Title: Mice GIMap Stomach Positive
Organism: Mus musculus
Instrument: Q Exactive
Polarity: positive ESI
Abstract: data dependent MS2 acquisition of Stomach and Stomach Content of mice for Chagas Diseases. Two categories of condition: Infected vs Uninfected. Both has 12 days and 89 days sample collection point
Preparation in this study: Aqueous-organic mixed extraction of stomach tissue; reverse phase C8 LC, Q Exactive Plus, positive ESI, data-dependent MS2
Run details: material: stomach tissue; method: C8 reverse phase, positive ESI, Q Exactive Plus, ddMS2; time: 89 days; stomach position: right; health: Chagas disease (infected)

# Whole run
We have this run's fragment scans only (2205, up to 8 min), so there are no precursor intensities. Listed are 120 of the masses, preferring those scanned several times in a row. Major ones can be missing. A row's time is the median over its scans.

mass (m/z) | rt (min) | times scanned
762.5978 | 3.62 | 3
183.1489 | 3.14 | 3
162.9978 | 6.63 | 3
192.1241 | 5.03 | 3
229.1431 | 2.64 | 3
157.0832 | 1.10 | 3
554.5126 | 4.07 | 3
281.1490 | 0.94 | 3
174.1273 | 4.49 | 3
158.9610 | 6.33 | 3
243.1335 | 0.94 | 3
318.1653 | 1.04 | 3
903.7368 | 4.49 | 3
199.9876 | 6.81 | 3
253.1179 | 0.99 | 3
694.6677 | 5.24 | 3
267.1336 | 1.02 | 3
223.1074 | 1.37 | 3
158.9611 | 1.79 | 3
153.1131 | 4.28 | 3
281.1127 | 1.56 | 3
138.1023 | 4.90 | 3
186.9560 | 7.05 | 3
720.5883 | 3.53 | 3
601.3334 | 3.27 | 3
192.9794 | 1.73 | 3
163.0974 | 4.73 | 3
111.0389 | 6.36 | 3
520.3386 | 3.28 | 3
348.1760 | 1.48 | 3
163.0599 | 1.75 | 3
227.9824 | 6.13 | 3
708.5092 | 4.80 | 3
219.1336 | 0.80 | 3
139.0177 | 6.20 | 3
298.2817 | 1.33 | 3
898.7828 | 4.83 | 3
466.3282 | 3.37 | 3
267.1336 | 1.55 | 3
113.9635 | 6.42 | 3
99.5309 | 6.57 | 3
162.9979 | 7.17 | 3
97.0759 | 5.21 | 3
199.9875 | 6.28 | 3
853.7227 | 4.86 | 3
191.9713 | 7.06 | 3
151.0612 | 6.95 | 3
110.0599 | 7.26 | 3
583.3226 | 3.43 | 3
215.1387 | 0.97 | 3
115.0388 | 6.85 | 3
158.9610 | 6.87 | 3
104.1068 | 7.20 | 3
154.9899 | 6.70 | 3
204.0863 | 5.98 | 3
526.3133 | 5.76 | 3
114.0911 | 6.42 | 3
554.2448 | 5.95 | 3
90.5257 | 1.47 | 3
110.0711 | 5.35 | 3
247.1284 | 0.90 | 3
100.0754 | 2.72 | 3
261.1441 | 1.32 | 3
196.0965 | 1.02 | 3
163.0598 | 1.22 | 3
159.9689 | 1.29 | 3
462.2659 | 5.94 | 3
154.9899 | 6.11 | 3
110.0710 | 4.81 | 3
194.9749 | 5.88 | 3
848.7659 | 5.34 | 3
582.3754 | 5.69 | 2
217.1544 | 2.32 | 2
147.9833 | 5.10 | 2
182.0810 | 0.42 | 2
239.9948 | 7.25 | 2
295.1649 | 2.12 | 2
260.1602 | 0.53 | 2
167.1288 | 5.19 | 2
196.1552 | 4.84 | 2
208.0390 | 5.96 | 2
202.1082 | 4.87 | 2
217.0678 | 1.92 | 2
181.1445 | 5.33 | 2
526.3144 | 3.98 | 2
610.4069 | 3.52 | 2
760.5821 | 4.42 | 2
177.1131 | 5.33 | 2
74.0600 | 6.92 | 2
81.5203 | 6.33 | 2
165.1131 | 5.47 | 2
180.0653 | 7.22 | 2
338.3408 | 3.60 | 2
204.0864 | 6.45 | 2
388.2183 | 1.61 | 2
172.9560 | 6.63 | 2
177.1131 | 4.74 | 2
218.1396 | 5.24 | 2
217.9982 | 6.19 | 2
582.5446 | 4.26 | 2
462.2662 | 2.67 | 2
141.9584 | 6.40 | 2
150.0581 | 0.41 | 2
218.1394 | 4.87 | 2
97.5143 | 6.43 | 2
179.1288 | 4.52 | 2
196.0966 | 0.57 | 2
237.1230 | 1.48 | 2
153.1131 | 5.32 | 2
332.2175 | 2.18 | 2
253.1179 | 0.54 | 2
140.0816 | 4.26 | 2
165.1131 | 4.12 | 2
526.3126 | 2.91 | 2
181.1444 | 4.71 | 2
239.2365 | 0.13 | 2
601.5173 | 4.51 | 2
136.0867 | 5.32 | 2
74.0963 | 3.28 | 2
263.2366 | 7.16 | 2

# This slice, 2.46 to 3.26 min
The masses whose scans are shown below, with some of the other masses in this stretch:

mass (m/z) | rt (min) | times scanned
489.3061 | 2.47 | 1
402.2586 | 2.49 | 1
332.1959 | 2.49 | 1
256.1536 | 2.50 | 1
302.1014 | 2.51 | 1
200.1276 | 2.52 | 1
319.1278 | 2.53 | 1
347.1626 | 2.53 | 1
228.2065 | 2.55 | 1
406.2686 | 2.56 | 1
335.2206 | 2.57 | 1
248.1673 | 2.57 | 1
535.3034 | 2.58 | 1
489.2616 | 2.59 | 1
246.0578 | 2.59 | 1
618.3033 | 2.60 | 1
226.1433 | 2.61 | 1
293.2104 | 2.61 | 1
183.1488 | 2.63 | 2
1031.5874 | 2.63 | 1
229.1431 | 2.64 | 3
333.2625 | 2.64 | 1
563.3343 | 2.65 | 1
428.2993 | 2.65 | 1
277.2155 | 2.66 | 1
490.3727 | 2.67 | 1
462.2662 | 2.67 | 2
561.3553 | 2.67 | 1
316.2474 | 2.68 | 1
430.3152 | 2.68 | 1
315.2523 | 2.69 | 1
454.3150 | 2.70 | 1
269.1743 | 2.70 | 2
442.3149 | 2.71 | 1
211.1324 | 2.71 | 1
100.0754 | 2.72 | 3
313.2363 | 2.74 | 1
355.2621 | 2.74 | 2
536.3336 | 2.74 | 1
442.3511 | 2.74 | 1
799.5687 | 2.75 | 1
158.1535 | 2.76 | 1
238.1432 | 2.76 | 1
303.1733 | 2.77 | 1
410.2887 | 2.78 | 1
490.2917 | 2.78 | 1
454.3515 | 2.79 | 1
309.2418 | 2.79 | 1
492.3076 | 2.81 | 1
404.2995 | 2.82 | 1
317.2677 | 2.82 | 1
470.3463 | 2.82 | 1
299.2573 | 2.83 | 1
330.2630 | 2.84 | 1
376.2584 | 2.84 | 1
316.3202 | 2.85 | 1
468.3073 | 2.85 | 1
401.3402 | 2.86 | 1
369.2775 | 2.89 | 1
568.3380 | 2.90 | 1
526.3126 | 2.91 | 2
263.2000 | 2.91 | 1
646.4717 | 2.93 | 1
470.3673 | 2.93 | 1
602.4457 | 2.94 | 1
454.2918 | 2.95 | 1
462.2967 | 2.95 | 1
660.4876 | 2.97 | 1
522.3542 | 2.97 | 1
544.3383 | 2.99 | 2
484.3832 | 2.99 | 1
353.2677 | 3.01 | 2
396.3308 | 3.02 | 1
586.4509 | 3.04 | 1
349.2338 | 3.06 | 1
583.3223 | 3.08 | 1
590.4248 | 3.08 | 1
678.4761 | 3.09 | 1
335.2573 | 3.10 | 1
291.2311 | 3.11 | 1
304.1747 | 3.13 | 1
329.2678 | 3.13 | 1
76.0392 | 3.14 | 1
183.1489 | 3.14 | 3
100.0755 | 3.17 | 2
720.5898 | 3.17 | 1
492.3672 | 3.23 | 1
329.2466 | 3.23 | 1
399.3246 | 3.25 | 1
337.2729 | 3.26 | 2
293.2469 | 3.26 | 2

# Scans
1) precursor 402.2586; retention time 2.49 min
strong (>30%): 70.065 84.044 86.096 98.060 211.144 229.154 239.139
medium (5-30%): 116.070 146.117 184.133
Likely formula C19H35N3O6 ([M+H]+, ion C19H36N3O6+). Confidence 0.97. Class: Polypeptides.

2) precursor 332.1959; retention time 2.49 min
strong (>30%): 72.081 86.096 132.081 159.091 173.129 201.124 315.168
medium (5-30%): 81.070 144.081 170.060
Tentative composition C18H26N3O3+. Confidence 0.68. Class: Carboxylic acids and derivatives.
Candidates for C18H25N3O3 [M+H]+, with the chance of each: COC(=O)C(CC(C)C)NC(=O)C(N)Cc1c[nH]c2ccccc12 9% | CCC(C)C(NC(=O)C(N)Cc1c[nH]c2ccccc12)C(=O)OC (in silico) 4% | other 87%

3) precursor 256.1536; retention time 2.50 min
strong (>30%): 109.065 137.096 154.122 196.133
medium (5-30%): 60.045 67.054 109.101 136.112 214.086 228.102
Fragment formulas: 196.133 C11H18NO2+, 154.122 C9H16NO+, 137.096 C9H13O+, 136.112 C9H14N+, 109.101 C8H13+, 109.065 C7H9O+. The ion is C13H22NO4+. Confidence 0.99.

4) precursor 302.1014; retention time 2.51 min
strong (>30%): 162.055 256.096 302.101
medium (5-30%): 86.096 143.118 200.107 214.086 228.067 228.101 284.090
Fragment formulas: 284.090 C16H14NO4+, 256.096 C15H14NO3+, 228.101 C14H14NO2+, 214.086 C13H12NO2+, 200.107 C13H14NO+, 162.055 C9H8NO2+. The ion is C16H16NO5+. Confidence 1.00.

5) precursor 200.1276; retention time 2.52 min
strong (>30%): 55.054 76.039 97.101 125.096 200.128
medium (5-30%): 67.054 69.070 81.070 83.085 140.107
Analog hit: 3-hydroxynonanoyl glycine | CCCCCCC(O)CC(=O)NCC(=O)O | [M+H-H2O]+ | delta -14.0157 | -CH2. 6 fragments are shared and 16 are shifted. That gives C10H18NO3+. The link is tentative.

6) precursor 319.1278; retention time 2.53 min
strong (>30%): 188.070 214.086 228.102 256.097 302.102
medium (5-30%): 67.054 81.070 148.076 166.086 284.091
The ion is C16H19N2O5+. Confidence 0.94.

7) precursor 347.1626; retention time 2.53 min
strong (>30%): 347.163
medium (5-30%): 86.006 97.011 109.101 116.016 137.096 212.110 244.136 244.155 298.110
Tentative composition C15H27N2O5S+. This ion alone may not settle the call. Confidence 0.85.

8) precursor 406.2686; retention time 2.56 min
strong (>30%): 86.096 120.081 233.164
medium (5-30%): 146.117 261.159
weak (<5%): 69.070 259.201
Fragments: 261.159 C15H21N2O2+, 233.164 C14H21N2O+, 146.117 C7H16NO2+, 120.081 C8H10N+, 86.096 C5H12N+, 69.070 C5H9+. Likely formula C22H35N3O4 ([M+H]+, ion C22H36N3O4+). Confidence 0.99. Class: Polypeptides.

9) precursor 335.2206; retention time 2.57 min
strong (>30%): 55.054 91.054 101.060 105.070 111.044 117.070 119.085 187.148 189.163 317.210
The ion is C20H31O4+. Confidence 1.00.
Candidates for C20H32O5 [M+H-H2O]+, with the chance of each: PGI2, CCCCCC(O)C=CC1C(O)CC2OC(=CCCCC(=O)O)CC21 28% | CCCCCC(O)C=CC1C(O)CC2OC(=CCCC(=O)O)CCC21 6% | other 66%

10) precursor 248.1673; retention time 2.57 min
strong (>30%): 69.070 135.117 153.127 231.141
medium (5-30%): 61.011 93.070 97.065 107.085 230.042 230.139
The ion is C12H26NO2S+. Confidence 0.98.

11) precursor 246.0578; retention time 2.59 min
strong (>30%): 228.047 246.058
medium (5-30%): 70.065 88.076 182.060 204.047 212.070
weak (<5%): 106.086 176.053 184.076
Likely formula C13H11NO2S ([M+H]+, ion C13H12NO2S+). Confidence 0.97.

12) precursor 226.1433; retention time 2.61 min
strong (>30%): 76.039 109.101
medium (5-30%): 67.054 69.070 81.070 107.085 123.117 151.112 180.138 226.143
Peaks explained: 109.101 C8H13+, 81.070 C6H9+. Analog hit: 3-hydroxy-4-decenoic acid | CCCCCC=CC(O)CC(=O)O | [M+H-H2O]+ | delta +57.0215 | +C2H3NO. (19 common, 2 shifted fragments) Ion formula C12H20NO3+. The scaffold is a hypothesis.

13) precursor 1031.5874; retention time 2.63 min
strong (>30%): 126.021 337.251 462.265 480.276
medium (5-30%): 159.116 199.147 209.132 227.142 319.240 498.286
The ion is C52H91N2O14S2+. Confidence 1.00.

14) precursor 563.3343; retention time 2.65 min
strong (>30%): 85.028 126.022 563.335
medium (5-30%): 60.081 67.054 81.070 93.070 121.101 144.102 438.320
Likely formula C27H50N2O8S ([M+H]+, ion C27H51N2O8S+). Confidence 0.94.
Candidates for C27H50N2O8S [M+H]+, with the chance of each: C[N+](C)(C)CC(CC(=O)[O-])OC(=O)CCCCCCCC=CCCCCCCCC(=O)NCCS(=O)(=O)O (in silico) 19% | other 81%

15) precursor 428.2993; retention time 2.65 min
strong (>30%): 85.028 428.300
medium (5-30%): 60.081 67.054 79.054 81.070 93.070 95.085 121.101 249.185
Fragments: 249.185 C16H25O2+, 121.101 C9H13+, 93.070 C7H9+, 85.028 C4H5O2+, 81.070 C6H9+, 60.081 C3H10N+. Lipid: CAR 16:2;O2 (C23H41NO6, [M+H]+).

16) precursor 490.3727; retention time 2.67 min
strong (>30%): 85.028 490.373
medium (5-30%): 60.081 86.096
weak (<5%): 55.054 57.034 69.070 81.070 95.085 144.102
Tentative composition C26H52NO7+. Confidence 0.74.

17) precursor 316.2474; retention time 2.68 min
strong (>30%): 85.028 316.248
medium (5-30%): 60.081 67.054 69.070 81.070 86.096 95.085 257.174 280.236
Lipid: CAR 10:0 (C17H33NO4, [M+H]+).

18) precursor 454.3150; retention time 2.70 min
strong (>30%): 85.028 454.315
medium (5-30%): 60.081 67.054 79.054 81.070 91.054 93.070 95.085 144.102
Fragments: 85.028 C4H5O2+, 81.070 C6H9+, 67.054 C5H7+, 60.081 C3H10N+. [M+H]+ of CAR 18:3;O2, C25H43NO6 (rule-based lipid annotation). Only the carbons, unsaturation and extra oxygens of the chain are known.

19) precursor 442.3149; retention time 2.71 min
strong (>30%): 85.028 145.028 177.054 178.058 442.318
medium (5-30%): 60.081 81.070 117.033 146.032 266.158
Fragments are those of a acylcarnitine. Mass fits CAR 17:2;O2, C24H43NO6, as [M+H]+. The places of the oxygens and of any double bond are not determined.

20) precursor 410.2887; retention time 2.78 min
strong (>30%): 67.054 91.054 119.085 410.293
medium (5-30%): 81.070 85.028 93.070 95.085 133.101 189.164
[M+H]+ of CAR 16:3;O, C23H39NO5 (rule-based lipid annotation).

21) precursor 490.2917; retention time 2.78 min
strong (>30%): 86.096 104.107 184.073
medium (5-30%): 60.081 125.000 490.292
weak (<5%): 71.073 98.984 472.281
Level 3: LPC 16:3 | C24H44NO7P | [M+H]+.

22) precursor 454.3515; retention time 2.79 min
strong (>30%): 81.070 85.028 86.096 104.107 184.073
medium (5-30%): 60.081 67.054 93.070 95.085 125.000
Peaks explained: 104.107 C5H14NO+, 86.096 C5H12N+, 85.028 C4H5O2+. acylcarnitine; CAR 19:2;O; C26H47NO5; [M+H]+.

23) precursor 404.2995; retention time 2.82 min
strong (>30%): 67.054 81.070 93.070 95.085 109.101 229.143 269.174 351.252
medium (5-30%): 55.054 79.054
Likely formula C21H38O6 ([M+NH4]+, ion C21H42NO6+). Confidence 0.97.

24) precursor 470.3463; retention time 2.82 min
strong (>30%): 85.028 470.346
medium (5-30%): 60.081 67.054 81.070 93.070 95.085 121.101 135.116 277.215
Assigned product ions: 85.028 C4H5O2+, 60.081 C3H10N+. CAR 19:2;O2, C26H47NO6, [M+H]+; acylcarnitine by its class-specific fragments. The places of the oxygens and of any double bond are not determined.

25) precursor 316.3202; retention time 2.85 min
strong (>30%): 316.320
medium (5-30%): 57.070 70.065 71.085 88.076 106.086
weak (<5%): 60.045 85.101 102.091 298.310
The ion is C19H42NO2+. Confidence 1.00.

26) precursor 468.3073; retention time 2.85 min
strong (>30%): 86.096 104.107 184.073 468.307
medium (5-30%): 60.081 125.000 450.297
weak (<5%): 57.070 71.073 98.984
LPC 14:0, C22H46NO7P, [M+H]+; lysophosphatidylcholine by its class-specific fragments. Branching and the place of the chain on the backbone are not determined.

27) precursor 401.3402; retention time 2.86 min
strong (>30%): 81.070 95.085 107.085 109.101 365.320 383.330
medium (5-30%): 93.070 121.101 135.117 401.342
Fragment formulas: 383.330 C27H43O+, 365.320 C27H41+, 109.101 C8H13+, 107.085 C8H11+, 95.085 C7H11+, 81.070 C6H9+. The ion is C27H45O2+. Confidence 1.00. Class: Steroids and steroid derivatives.
Candidates for C27H44O2 [M+H]+, with the chance of each: CC(C)C(=O)CCC(C)C1CCC2C3=CCC4CC(O)CCC4(C)C3CCC21C 6% | CC(CCC1OC1(C)C)C1CCC2C3C=CC4CC(O)CCC4(C)C3CCC12C 4% | CC(C)C(=O)CCC(C)C1CCC2C1CCC1C2CC=C2CC(C)(O)CCC21C 4% | other 86%

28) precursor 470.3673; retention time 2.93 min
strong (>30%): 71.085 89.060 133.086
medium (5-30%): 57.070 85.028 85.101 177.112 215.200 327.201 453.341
Neutral losses: NH3 to 453.341. Tentatively CCCCCCCCCOCCOCCOCCOCCOCCOCCOCCO or a related isomer (C23H48O8, [M+NH4]+). Confidence 0.52.
Candidates for C23H48O8 [M+NH4]+, with the chance of each: CCCCCCCCCOCCOCCOCCOCCOCCOCCOCCO 39% | other 61%

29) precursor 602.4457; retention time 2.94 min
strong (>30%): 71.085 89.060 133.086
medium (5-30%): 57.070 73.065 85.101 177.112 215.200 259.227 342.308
Tentatively CCCCCCCCCOCCOCCOCCOCCOCCOCCOCCOCCOCCOCCO (C29H60O11, [M+NH4]+). Confidence 0.59. Class: Organooxygen compounds.
Candidates for C29H60O11 [M+NH4]+, with the chance of each: CCCCCCCCCOCCOCCOCCOCCOCCOCCOCCOCCOCCOCCO 59% | other 41%

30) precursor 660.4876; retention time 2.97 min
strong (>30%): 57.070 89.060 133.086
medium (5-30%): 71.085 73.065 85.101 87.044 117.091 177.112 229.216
Tentatively CCCCCCCCCCOCCOCCOCCOCCOCCOCCOCCOCCOCCOCCOCCO or a related isomer (C32H66O12, [M+NH4]+). Confidence 0.60. Class: Organooxygen compounds.

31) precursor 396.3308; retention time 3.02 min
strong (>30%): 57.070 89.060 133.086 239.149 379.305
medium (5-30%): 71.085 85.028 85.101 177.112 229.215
Neutral losses: NH3 to 379.305. Fragments: 379.305 C20H43O6+, 133.086 C6H13O3+, 89.060 C4H9O2+. Tentatively 2-[2-[2-[2-(2-decoxyethoxy)ethoxy]ethoxy]ethoxy]ethanol, CCCCCCCCCCOCCOCCOCCOCCOCCO or a related isomer (C20H42O6, [M+NH4]+). Confidence 0.52. Class: Organooxygen compounds.

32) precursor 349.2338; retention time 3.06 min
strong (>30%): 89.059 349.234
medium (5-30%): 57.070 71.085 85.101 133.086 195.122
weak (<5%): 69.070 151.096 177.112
Likely formula C19H34O4 ([M+Na]+, ion C19H34NaO4+). Confidence 0.76.

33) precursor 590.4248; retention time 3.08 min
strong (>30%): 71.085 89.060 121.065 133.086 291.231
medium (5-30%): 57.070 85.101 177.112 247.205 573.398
Neutral losses: NH3 to 573.398. Tentatively CCCCCCCCCc1ccc(OCCOCCOCCOCCOCCOCCOCCOCCO)cc1 or a related isomer (C31H56O9, [M+NH4]+). Confidence 0.52. Class: Phenol ethers.
Candidates for C31H56O9 [M+NH4]+, with the chance of each: CCCCCCCCCc1ccc(OCCOCCOCCOCCOCCOCCOCCOCCO)cc1 30% | CCCCCCC(C)(C)c1ccc(OCCOCCOCCOCCOCCOCCOCCOCCO)cc1 20% | other 50%

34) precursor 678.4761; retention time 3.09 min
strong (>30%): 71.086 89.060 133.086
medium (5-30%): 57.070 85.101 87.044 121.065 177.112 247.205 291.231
Assigned ions: 133.086 C6H13O3+, 89.060 C4H9O2+, 71.086 C5H11+. Tentatively CCCCCCCCCc1ccc(OCCOCCOCCOCCOCCOCCOCCOCCOCCOCCO)cc1 or a related isomer (C35H64O11, [M+NH4]+). Confidence 0.52.
Candidates for C35H64O11 [M+NH4]+, with the chance of each: CCCCCCCCCc1ccc(OCCOCCOCCOCCOCCOCCOCCOCCOCCOCCO)cc1 17% | CCCCCCC(C)(C)c1ccc(OCCOCCOCCOCCOCCOCCOCCOCCOCCOCCO)cc1 14% | CC(C)CC(C)CC(C)c1ccc(OCCOCCOCCOCCOCCOCCOCCOCCOCCOCCO)cc1 6% | other 63%

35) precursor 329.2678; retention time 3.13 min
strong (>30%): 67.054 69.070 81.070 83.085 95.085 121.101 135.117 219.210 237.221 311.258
Neutral losses: H2O to 311.258. A weak lead: MG 16:1, C19H36O4, [M+H]+. Confidence 0.52.

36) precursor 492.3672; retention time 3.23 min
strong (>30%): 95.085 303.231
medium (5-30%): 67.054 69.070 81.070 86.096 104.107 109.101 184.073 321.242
Tentative composition C29H50NO5+. Confidence 0.77.

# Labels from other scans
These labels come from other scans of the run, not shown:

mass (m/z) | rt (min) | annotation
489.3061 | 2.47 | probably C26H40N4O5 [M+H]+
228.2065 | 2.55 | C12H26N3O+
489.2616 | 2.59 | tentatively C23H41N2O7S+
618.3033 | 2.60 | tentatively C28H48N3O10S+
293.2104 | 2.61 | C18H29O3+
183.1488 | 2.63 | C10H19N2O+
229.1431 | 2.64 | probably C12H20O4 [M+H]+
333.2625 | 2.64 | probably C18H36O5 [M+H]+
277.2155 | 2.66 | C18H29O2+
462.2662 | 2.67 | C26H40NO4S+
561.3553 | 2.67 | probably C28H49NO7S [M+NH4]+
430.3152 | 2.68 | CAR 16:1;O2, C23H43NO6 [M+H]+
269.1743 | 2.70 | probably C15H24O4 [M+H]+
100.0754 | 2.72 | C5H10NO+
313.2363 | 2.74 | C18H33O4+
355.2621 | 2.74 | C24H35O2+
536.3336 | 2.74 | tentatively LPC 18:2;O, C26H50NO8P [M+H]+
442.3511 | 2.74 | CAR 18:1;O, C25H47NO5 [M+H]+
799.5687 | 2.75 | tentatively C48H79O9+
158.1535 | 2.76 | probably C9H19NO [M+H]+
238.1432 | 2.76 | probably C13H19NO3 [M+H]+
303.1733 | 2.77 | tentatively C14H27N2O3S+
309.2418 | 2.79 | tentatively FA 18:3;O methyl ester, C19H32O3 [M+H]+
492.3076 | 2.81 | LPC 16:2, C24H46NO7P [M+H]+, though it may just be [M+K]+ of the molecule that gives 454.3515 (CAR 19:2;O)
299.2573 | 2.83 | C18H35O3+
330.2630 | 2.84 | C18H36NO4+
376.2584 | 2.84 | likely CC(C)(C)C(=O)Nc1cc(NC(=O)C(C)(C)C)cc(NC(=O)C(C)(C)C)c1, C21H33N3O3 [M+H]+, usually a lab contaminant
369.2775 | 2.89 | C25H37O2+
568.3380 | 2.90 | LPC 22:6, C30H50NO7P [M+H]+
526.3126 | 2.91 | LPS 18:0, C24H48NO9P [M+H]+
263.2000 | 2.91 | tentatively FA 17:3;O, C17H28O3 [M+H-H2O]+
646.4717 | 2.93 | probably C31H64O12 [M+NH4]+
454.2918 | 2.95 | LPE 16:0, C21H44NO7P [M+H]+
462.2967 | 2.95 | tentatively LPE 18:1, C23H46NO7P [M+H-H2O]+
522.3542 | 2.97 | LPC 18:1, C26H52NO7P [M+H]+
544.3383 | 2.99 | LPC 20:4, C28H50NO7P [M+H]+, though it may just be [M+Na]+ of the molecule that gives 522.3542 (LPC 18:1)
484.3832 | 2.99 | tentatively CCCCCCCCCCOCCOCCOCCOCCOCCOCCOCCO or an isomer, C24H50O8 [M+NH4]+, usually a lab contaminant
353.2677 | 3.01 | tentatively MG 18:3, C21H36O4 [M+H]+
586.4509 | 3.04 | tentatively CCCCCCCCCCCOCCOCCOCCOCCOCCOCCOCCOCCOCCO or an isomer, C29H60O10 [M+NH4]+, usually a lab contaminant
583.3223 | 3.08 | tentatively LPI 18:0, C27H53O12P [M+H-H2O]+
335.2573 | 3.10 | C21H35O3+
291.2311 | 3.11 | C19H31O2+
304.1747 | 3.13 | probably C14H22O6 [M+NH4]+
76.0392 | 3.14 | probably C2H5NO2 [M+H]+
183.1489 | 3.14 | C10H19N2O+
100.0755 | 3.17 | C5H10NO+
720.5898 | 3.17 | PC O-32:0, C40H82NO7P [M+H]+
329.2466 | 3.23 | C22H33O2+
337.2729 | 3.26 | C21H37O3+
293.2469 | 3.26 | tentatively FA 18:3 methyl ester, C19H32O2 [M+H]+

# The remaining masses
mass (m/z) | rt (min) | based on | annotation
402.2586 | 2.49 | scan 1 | probably C19H35N3O6 [M+H]+
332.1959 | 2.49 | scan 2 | tentatively C18H26N3O3+
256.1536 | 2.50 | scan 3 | C13H22NO4+
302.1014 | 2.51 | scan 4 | C16H16NO5+
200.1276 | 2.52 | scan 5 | C10H18NO3+
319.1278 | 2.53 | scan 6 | C16H19N2O5+
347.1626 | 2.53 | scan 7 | tentatively C15H27N2O5S+
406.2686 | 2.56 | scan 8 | probably C22H35N3O4 [M+H]+
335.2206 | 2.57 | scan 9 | C20H31O4+
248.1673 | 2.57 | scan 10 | C12H26NO2S+
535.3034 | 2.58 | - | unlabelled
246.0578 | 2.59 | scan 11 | probably C13H11NO2S [M+H]+
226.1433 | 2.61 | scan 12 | C12H20NO3+
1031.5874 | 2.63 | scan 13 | C52H91N2O14S2+
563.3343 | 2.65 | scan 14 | probably C27H50N2O8S [M+H]+
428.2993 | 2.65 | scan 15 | CAR 16:2;O2, C23H41NO6 [M+H]+
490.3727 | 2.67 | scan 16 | tentatively C26H52NO7+
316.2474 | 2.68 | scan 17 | CAR 10:0, C17H33NO4 [M+H]+
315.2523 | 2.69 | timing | probably [M+H-H2O]+ of the molecule that gives 333.2625 (C18H36O5)
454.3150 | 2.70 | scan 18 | CAR 18:3;O2, C25H43NO6 [M+H]+
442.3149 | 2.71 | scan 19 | CAR 17:2;O2, C24H43NO6 [M+H]+
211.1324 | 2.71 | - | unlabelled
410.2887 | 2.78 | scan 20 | CAR 16:3;O, C23H39NO5 [M+H]+
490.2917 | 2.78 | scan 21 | LPC 16:3, C24H44NO7P [M+H]+
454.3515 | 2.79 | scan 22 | CAR 19:2;O, C26H47NO5 [M+H]+
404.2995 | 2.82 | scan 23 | probably C21H38O6 [M+NH4]+
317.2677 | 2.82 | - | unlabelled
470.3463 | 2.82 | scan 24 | CAR 19:2;O2, C26H47NO6 [M+H]+
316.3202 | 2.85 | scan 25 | C19H42NO2+
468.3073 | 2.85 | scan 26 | LPC 14:0, C22H46NO7P [M+H]+
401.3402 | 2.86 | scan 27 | C27H45O2+
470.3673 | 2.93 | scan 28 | tentatively CCCCCCCCCOCCOCCOCCOCCOCCOCCOCCO or an isomer, C23H48O8 [M+NH4]+, usually a lab contaminant
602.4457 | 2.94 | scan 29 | tentatively CCCCCCCCCOCCOCCOCCOCCOCCOCCOCCOCCOCCOCCO, C29H60O11 [M+NH4]+, usually a lab contaminant
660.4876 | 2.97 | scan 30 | tentatively CCCCCCCCCCOCCOCCOCCOCCOCCOCCOCCOCCOCCOCCOCCO or an isomer, C32H66O12 [M+NH4]+, usually a lab contaminant
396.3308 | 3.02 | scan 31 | tentatively 2-[2-[2-[2-(2-decoxyethoxy)ethoxy]ethoxy]ethoxy]ethanol or an isomer, C20H42O6 [M+NH4]+, usually a lab contaminant
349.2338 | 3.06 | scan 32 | probably C19H34O4 [M+Na]+
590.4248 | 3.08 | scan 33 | tentatively CCCCCCCCCc1ccc(OCCOCCOCCOCCOCCOCCOCCOCCO)cc1 or an isomer, C31H56O9 [M+NH4]+, usually a lab contaminant
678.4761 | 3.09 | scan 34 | tentatively CCCCCCCCCc1ccc(OCCOCCOCCOCCOCCOCCOCCOCCOCCOCCO)cc1 or an isomer, C35H64O11 [M+NH4]+, usually a lab contaminant
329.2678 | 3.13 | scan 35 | tentatively MG 16:1, C19H36O4 [M+H]+
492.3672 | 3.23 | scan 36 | tentatively C29H50NO5+
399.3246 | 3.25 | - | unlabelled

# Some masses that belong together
- At 2.64 min, 2 masses probably come from one molecule, C18H36O5: 333.2625 [M+H]+ and 315.2523 [M+H-H2O]+.